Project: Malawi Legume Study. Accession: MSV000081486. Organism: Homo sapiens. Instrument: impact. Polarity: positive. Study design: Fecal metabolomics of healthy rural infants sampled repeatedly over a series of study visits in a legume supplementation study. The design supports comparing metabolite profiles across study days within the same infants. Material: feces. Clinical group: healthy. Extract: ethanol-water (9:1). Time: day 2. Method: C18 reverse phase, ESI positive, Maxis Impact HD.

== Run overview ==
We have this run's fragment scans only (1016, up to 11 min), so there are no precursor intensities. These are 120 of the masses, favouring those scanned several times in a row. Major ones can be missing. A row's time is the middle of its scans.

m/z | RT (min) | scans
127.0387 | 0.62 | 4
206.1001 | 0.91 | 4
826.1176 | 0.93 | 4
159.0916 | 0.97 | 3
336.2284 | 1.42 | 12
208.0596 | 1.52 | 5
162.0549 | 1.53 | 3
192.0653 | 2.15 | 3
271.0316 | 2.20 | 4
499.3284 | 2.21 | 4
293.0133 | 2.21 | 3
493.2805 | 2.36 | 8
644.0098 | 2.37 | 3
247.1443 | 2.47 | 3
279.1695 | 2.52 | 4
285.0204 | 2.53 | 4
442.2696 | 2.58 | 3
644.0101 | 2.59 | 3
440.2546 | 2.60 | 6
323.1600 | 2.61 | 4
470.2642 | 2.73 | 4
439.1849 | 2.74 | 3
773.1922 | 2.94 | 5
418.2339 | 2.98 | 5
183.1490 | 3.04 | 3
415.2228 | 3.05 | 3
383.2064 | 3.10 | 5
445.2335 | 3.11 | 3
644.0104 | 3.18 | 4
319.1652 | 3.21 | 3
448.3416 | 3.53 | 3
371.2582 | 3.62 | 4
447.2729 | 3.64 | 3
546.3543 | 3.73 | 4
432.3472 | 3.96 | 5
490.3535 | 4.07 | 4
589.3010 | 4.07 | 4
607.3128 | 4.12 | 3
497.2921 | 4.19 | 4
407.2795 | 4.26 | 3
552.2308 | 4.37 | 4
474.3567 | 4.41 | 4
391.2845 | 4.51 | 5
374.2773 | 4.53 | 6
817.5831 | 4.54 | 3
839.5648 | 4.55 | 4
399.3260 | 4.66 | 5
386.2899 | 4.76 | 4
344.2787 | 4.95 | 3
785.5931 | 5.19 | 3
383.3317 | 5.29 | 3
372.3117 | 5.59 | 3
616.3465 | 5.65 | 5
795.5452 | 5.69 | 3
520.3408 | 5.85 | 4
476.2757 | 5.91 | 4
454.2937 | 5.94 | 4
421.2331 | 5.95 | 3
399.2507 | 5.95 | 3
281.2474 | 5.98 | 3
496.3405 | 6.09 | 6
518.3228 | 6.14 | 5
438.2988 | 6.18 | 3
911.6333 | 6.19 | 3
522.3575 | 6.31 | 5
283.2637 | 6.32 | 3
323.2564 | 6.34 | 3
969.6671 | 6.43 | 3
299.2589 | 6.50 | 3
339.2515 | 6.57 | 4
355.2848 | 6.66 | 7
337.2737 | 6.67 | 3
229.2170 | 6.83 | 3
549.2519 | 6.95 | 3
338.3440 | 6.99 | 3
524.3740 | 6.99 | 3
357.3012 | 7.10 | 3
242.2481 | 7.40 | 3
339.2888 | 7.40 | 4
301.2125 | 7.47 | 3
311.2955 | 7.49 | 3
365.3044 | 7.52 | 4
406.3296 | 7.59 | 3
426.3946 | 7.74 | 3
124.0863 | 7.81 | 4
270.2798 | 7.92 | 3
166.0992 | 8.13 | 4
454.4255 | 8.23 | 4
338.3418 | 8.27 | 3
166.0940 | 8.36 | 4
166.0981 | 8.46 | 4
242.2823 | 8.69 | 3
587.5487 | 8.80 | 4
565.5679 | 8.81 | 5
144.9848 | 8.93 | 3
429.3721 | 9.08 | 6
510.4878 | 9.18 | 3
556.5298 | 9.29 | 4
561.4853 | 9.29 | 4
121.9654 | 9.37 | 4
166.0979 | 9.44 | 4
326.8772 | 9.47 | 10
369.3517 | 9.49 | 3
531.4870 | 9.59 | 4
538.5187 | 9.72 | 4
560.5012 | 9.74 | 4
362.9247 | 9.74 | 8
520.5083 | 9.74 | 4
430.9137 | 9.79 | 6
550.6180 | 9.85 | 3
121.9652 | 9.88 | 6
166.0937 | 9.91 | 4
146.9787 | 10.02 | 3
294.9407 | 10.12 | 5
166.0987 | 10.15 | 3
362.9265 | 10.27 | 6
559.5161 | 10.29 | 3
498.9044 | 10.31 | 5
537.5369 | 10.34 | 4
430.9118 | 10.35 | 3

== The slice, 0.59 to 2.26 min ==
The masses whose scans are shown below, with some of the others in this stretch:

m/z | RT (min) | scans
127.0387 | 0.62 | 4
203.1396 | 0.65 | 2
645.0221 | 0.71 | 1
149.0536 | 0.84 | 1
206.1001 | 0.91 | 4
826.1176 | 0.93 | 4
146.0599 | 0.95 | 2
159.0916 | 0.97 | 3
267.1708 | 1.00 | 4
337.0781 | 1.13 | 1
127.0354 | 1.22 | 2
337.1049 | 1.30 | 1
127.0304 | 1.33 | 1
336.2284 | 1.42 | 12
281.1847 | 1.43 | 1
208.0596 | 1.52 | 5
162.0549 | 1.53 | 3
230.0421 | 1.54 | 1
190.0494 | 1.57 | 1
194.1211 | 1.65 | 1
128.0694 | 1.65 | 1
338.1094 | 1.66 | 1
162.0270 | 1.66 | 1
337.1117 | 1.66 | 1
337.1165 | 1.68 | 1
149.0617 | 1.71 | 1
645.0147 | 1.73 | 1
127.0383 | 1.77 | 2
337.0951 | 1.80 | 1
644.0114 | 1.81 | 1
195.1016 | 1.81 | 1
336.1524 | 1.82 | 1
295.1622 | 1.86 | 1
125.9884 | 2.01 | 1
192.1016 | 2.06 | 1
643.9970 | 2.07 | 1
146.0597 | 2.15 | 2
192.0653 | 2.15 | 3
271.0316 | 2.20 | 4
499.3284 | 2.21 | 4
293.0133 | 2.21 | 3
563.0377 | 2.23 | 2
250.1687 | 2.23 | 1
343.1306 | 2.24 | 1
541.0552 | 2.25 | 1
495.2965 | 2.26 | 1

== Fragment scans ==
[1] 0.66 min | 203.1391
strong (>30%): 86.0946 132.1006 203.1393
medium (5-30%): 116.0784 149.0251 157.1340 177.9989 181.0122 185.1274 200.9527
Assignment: Likely formula C9H18N2O3 ([M+H]+, ion C9H19N2O3+).

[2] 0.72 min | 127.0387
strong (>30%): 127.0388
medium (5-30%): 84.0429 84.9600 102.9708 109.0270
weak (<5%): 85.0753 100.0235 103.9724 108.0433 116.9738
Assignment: Reads as inorganic or metal-containing ion.

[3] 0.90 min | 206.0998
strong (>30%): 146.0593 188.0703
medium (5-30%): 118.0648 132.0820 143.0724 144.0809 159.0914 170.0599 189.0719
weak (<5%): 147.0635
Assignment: By mass alone: 144.0809 C10H10N+, 132.0820 C9H10N+, 118.0648 C8H8N+. No confident formula. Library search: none.

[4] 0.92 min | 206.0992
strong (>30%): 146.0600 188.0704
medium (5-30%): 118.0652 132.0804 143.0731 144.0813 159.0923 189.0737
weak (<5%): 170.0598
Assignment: By mass alone: 144.0813 C10H10N+, 132.0804 C9H10N+, 118.0652 C8H8N+. No confident formula. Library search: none.

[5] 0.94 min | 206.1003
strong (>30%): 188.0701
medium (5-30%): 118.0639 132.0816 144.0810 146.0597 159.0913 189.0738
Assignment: By mass alone: 144.0810 C10H10N+, 132.0816 C9H10N+. No confident formula. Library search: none.

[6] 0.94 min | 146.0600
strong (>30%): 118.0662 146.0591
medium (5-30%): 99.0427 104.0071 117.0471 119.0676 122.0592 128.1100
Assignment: Ion formula C9H8NO+; adduct and structure open.

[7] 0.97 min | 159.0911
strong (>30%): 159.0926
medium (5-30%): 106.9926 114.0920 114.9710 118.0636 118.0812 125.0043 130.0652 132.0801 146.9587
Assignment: Ion formula C10H11N2+; adduct and structure open. A better scan would help confirm this.

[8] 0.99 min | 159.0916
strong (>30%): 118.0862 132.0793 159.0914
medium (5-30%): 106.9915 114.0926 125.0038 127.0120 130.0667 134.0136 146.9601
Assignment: Best ion formula, uncertain: C10H11N2+. Some main peaks are unassigned, so the spectrum may be mixed.

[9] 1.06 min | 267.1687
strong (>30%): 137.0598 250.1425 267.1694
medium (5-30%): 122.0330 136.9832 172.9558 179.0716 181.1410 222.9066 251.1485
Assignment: Tentatively COc1cc(CCC(=O)NCCCCN)ccc1O (C14H22N2O3, [M+H]+). Likely class: Phenols.
Assigned peaks:
267.1694 C14H23N2O3+ (precursor)
250.1425 C14H20NO3+ (NH3 lost)
179.0716 C10H11O3+ (C4H12N2 lost)
137.0598 C8H9O2+ (C6H14N2O lost)
Candidates for C14H22N2O3 [M+H]+, with the chance of each:
COc1cc(CCC(=O)NCCCCN)ccc1O: 0.64
something else: 0.36

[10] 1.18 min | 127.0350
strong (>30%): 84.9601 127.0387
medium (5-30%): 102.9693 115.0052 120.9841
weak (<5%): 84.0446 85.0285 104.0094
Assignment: No confident formula. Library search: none.

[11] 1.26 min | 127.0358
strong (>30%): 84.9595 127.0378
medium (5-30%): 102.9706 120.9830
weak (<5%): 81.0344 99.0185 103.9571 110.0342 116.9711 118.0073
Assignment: By mass alone: 110.0342 C4H4N3O+, 99.0185 C3H3N2O2+. No confident formula. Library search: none.

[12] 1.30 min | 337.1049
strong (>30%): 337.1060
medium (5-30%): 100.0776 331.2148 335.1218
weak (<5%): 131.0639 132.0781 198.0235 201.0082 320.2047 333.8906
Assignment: Best ion formula, uncertain: C18H18NaO5+. This ion alone may not settle the call.

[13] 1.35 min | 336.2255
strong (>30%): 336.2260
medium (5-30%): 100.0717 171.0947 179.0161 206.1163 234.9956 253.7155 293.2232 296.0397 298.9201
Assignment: Best ion formula, uncertain: C18H30N3O3+. A better scan would help confirm this.

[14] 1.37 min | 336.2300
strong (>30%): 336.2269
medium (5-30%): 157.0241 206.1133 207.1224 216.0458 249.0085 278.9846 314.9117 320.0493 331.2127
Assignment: Best ion formula, uncertain: C18H30N3O3+. A better scan would help confirm this.

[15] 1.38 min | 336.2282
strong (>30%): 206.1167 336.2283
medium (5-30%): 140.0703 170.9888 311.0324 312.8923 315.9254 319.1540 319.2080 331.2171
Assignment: Ion formula C18H30N3O3+; adduct and structure open. A better scan would help confirm this.

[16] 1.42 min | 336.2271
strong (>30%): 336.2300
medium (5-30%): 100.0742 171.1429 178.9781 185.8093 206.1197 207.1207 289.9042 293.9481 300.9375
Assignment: Ion formula C18H30N3O3+; adduct and structure open. A better scan would help confirm this.

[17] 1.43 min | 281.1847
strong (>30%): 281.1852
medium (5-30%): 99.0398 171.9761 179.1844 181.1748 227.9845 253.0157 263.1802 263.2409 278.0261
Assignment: Best ion formula, uncertain: C15H25N2O3+. A better scan would help confirm this.

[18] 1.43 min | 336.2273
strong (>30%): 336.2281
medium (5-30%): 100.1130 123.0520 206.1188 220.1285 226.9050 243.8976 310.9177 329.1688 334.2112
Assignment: Ion formula C18H30N3O3+; adduct and structure open. A better scan would help confirm this.

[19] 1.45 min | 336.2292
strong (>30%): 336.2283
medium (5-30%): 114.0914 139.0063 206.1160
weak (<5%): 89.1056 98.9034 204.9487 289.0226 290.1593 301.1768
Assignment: Ion formula C18H30N3O3+; adduct and structure open. A better scan would help confirm this.

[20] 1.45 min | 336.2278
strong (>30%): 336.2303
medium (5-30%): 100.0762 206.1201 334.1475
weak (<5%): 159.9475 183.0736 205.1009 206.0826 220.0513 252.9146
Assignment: Ion formula C18H30N3O3+; adduct and structure open. A better scan would help confirm this.

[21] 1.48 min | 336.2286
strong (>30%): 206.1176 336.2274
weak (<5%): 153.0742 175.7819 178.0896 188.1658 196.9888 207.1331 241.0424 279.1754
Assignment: Likely formula C18H29N3O3 ([M+H]+, ion C18H30N3O3+). A better scan would help confirm this.
Assigned peaks:
336.2274 C18H30N3O3+ (precursor)
206.1176 C12H16NO2+ (C6H14N2O lost)
188.1658 C10H22NO2+ (C8H8N2O lost)
Candidates for C18H29N3O3 [M+H]+, with the chance of each:
CC(=O)NCCCCNCCCNC(=O)CCc1ccc(O)cc1 (in silico): 0.20
something else: 0.80

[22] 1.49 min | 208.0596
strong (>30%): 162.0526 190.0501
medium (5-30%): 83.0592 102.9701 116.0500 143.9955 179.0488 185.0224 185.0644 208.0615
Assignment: Ion formula C10H10NO4+; adduct and structure open. A better scan would help confirm this.

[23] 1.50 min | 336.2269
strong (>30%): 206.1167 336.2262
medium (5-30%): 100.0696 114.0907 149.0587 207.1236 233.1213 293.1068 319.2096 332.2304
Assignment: Likely formula C18H29N3O3 ([M+H]+, ion C18H30N3O3+). Likely class: Phenols. A better scan would help confirm this.
Assigned peaks:
336.2262 C18H30N3O3+ (precursor)
206.1167 C12H16NO2+ (C6H14N2O lost)
114.0907 C6H12NO+
Candidates for C18H29N3O3 [M+H]+, with the chance of each:
CC(=O)NCCCCNCCCNC(=O)CCc1ccc(O)cc1 (in silico): 0.18
something else: 0.82

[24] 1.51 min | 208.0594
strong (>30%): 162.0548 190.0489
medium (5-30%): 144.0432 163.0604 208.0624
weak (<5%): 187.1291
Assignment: Likely formula C10H9NO4 ([M+H]+, ion C10H10NO4+). A better scan would help confirm this.
Assigned peaks:
208.0624 C10H10NO4+ (precursor)
190.0489 C10H8NO3+ (H2O lost)
162.0548 C9H8NO2+ (CH2O2 lost)
144.0432 C9H6NO+ (CH2O2 + H2O lost)

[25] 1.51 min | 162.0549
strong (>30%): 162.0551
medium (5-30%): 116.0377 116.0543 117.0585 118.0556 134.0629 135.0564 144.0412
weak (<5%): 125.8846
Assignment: Ion formula C9H8NO2+; adduct and structure open. Possibly formed in the source.

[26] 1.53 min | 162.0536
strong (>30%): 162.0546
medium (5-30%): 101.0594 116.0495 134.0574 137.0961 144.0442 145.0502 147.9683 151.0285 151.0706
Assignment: Precursor loses H2O to 144.0442. By mass alone: 116.0495 C8H6N+. No confident formula. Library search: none.

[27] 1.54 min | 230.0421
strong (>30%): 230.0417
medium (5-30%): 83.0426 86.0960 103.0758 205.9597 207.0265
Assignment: Elutes with scan 24, and the two masses fit one molecule, C10H9NO4, as [M+H]+ there and [M+Na]+ here. So this ion is probably C10H9NNaO4+.

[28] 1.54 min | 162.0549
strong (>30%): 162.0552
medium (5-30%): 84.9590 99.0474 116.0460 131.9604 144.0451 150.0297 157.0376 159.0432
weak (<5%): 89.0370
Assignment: Ion formula C9H8NO2+; adduct and structure open. Possibly formed in the source.

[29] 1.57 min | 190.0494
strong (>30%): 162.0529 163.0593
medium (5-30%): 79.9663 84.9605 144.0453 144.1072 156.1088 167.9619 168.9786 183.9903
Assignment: Appears at about the same time as scan 24, and together they fit one molecule, C10H9NO4, as [M+H]+ there and [M+H-H2O]+ here. The ion is then C10H8NO3+.

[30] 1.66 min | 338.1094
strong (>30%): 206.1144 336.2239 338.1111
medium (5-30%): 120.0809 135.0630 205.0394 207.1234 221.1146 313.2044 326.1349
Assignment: By mass alone: 120.0809 C8H10N+. Commonly read as 120.0809 (phenylalanine immonium), though other structures fit. No confident formula. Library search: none.

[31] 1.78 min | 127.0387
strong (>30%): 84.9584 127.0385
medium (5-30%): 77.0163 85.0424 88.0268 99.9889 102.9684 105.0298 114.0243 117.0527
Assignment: Best ion formula, uncertain: C6H7O3+. A better scan would help confirm this.

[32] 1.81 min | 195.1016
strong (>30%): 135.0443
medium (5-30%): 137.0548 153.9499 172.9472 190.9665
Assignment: Likely formula C11H14O3 ([M+H]+, ion C11H15O3+).
Assigned peaks:
135.0443 C8H7O2+ (C3H8O lost)
Candidates for C11H14O3 [M+H]+, with the chance of each:
4-(1,3-benzodioxol-5-yl)butan-2-ol, CC(O)CCc1ccc2c(c1)OCO2: 0.14
1-(1,3-benzodioxol-4-yl)butan-1-ol, CCCC(O)c1cccc2c1OCO2: 0.09
4-(3-hydroxybutyl)benzoic acid, CC(O)CCc1ccc(C(=O)O)cc1: 0.03
something else: 0.74

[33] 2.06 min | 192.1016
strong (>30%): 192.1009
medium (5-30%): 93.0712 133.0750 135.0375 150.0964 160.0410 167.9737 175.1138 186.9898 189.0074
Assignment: Best ion formula, uncertain: C11H14NO2+. A better scan would help confirm this.

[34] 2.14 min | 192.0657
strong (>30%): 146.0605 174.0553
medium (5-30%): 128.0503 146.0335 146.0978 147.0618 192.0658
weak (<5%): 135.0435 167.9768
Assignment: Tentatively (2-oxo-2,3-dihydro-1H-indol-3-yl)acetic acid, O=C(O)CC1C(O)=Nc2ccccc21 (C10H9NO3, [M+H]+). A better scan would help confirm this.
Assigned peaks:
192.0658 C10H10NO3+ (precursor)
174.0553 C10H8NO2+ (H2O lost)
146.0605 C9H8NO+ (CH2O2 lost)
135.0435 C8H7O2+ (C2H3NO lost)
128.0503 C9H6N+ (CH2O2 + H2O lost)
Candidates for C10H9NO3 [M+H]+, with the chance of each:
(2-oxo-2,3-dihydro-1H-indol-3-yl)acetic acid, O=C(O)CC1C(O)=Nc2ccccc21: 0.57
5-hydroxyindole-3-acetic acid, O=C(O)Cc1c[nH]c2ccc(O)cc12: 0.04
something else: 0.39

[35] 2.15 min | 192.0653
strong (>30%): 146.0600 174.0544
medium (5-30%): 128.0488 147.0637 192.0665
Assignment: [M+H]+ of C10H9NO3, probably (2-oxo-2,3-dihydro-1H-indol-3-yl)acetic acid, O=C(O)CC1C(O)=Nc2ccccc21. Likely class: Indoles and derivatives.
Assigned peaks:
192.0665 C10H10NO3+ (precursor)
174.0544 C10H8NO2+ (H2O lost)
146.0600 C9H8NO+ (CH2O2 lost)
128.0488 C9H6N+ (CH2O2 + H2O lost)
Candidates for C10H9NO3 [M+H]+, with the chance of each:
(2-oxo-2,3-dihydro-1H-indol-3-yl)acetic acid, O=C(O)CC1C(O)=Nc2ccccc21: 0.78
4-hydroxy-1,2-dihydroquinoline-2-carboxylic acid, O=C(O)C1C=C(O)c2ccccc2N1: 0.03
something else: 0.19

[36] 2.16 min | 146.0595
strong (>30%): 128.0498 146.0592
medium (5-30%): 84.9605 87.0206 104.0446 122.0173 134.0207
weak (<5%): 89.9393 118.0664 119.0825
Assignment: Best ion formula, uncertain: C9H8NO+. A better scan would help confirm this.

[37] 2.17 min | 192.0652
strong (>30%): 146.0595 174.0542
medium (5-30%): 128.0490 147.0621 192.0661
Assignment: [M+H]+ of C10H9NO3, probably (2-oxo-2,3-dihydro-1H-indol-3-yl)acetic acid, O=C(O)CC1C(O)=Nc2ccccc21. Likely class: Indoles and derivatives.
Assigned peaks:
192.0661 C10H10NO3+ (precursor)
174.0542 C10H8NO2+ (H2O lost)
146.0595 C9H8NO+ (CH2O2 lost)
128.0490 C9H6N+ (CH2O2 + H2O lost)
Candidates for C10H9NO3 [M+H]+, with the chance of each:
(2-oxo-2,3-dihydro-1H-indol-3-yl)acetic acid, O=C(O)CC1C(O)=Nc2ccccc21: 0.78
4-hydroxy-1,2-dihydroquinoline-2-carboxylic acid, O=C(O)C1C=C(O)c2ccccc2N1: 0.03
something else: 0.19

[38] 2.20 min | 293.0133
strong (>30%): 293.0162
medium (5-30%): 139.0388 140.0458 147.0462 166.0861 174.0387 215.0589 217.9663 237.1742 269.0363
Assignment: Best ion formula, uncertain: C9H10N4NaO2S2+. A better scan would help confirm this.

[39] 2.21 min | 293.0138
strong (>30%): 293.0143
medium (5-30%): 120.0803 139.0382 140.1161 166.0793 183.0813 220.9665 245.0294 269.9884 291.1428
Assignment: Best ion formula, uncertain: C9H10N4NaO2S2+. A better scan would help confirm this.

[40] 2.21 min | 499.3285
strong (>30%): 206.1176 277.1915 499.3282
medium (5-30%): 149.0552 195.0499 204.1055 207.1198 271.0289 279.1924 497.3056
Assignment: Best ion formula, uncertain: C28H43N4O4+.
Assigned peaks:
499.3282 C28H43N4O4+ (precursor)
277.1915 C16H25N2O2+
206.1176 C12H16NO2+
195.0499 C7H7N4O3+
149.0552 C4H9N2O4+
Candidates, with the chance of each:
O=C(CCc1ccccc1O)NCCCNCCCCNCCCNC(=O)CCc1ccccc1O as [M+H]+: 0.31
CCN1CN2CCc3cc(OC)c(OC)cc3C2CC1CC1NCCc2cc(OC)c(OC)cc21 as [M+NH4]+: 0.05
something else: 0.64

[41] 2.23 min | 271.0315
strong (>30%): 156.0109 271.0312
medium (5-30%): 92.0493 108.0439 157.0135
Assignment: Level 2: sulfamethizole | C9H10N4O2S2 | [M+H]+ | Cc1nnc(NS(=O)(=O)c2ccc(N)cc2)s1.
Assigned peaks:
271.0312 C9H11N4O2S2+ (precursor)
156.0109 C6H6NO2S+ from *S(=O)(=O)c1ccc(N)cc1
108.0439 C6H6NO+ (C3H5N3OS2 lost)
92.0493 C6H6N+ from *c1ccc(N)cc1

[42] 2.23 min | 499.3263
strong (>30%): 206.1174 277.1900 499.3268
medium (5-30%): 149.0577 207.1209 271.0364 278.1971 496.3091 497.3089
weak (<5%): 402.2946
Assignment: [M+H]+ of C28H42N4O4; a weak lead is O=C(CCc1ccccc1O)NCCCNCCCCNCCCNC(=O)CCc1ccccc1O or something close to it. Likely class: Phenols.
Assigned peaks:
499.3268 C28H43N4O4+ (precursor)
277.1900 C16H25N2O2+
206.1174 C12H16NO2+
Candidates for C28H42N4O4 [M+H]+, with the chance of each:
O=C(CCc1ccccc1O)NCCCNCCCCNCCCNC(=O)CCc1ccccc1O: 0.41
O=C(CCc1ccc(O)cc1)NCCCNCCCCNCCCNC(=O)CCc1ccc(O)cc1: 0.27
something else: 0.32

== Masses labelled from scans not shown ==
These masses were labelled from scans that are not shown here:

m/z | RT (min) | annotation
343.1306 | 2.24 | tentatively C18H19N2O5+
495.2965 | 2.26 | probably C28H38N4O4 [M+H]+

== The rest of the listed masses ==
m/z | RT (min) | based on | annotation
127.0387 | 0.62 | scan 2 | probably an inorganic or metal-containing ion
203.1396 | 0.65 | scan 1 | probably C9H18N2O3 [M+H]+
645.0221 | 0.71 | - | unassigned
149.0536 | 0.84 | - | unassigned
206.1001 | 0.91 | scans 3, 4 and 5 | unassigned
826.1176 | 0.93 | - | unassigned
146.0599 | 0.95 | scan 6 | probably C9H8NO+
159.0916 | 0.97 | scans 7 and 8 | probably C10H11N2+
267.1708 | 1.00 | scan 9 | tentatively COc1cc(CCC(=O)NCCCCN)ccc1O, C14H22N2O3 [M+H]+
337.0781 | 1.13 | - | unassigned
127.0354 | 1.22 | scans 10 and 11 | unassigned
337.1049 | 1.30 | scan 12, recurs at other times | tentatively C18H18NaO5+ (perhaps background, or a peak's tail)
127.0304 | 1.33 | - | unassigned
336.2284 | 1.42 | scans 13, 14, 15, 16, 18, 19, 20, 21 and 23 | probably C18H29N3O3 [M+H]+
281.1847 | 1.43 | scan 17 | tentatively C15H25N2O3+
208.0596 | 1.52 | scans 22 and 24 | probably C10H9NO4 [M+H]+
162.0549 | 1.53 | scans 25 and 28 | probably C9H8NO2+
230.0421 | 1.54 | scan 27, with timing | probably [M+Na]+ of the molecule that gives 208.0596 (C10H9NO4)
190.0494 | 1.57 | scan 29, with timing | probably [M+H-H2O]+ of the molecule that gives 208.0596 (C10H9NO4)
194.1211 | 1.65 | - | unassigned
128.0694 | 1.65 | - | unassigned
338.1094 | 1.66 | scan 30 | unassigned
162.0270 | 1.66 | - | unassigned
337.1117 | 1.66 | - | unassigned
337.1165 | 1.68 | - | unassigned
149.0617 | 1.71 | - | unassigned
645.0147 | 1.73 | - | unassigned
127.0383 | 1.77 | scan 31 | tentatively C6H7O3+
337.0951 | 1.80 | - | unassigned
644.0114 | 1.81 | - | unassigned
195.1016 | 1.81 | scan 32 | probably C11H14O3 [M+H]+
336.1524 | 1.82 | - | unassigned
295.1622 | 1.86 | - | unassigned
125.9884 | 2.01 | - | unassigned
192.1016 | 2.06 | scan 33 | tentatively C11H14NO2+
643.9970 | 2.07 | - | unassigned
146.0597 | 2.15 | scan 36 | tentatively C9H8NO+
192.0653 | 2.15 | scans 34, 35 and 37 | likely (2-oxo-2,3-dihydro-1H-indol-3-yl)acetic acid, C10H9NO3 [M+H]+
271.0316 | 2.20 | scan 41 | putatively sulfamethizole, C9H10N4O2S2 [M+H]+, often an added standard
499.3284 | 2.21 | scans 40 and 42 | tentatively O=C(CCc1ccccc1O)NCCCNCCCCNCCCNC(=O)CCc1ccccc1O or an isomer, C28H42N4O4 [M+H]+
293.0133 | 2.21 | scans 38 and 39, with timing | probably [M+Na]+ of the molecule that gives 271.0316 (putatively sulfamethizole), often an added standard
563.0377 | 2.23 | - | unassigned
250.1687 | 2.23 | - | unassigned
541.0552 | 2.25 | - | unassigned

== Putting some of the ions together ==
- At 1.52 min, 3 masses probably come from one molecule, C10H9NO4: 208.0596 [M+H]+, 230.0421 [M+Na]+ and 190.0494 [M+H-H2O]+.
- At 2.20 min, 2 masses probably come from one molecule, putatively sulfamethizole (C9H10N4O2S2), often an added standard: 271.0316 [M+H]+ and 293.0133 [M+Na]+.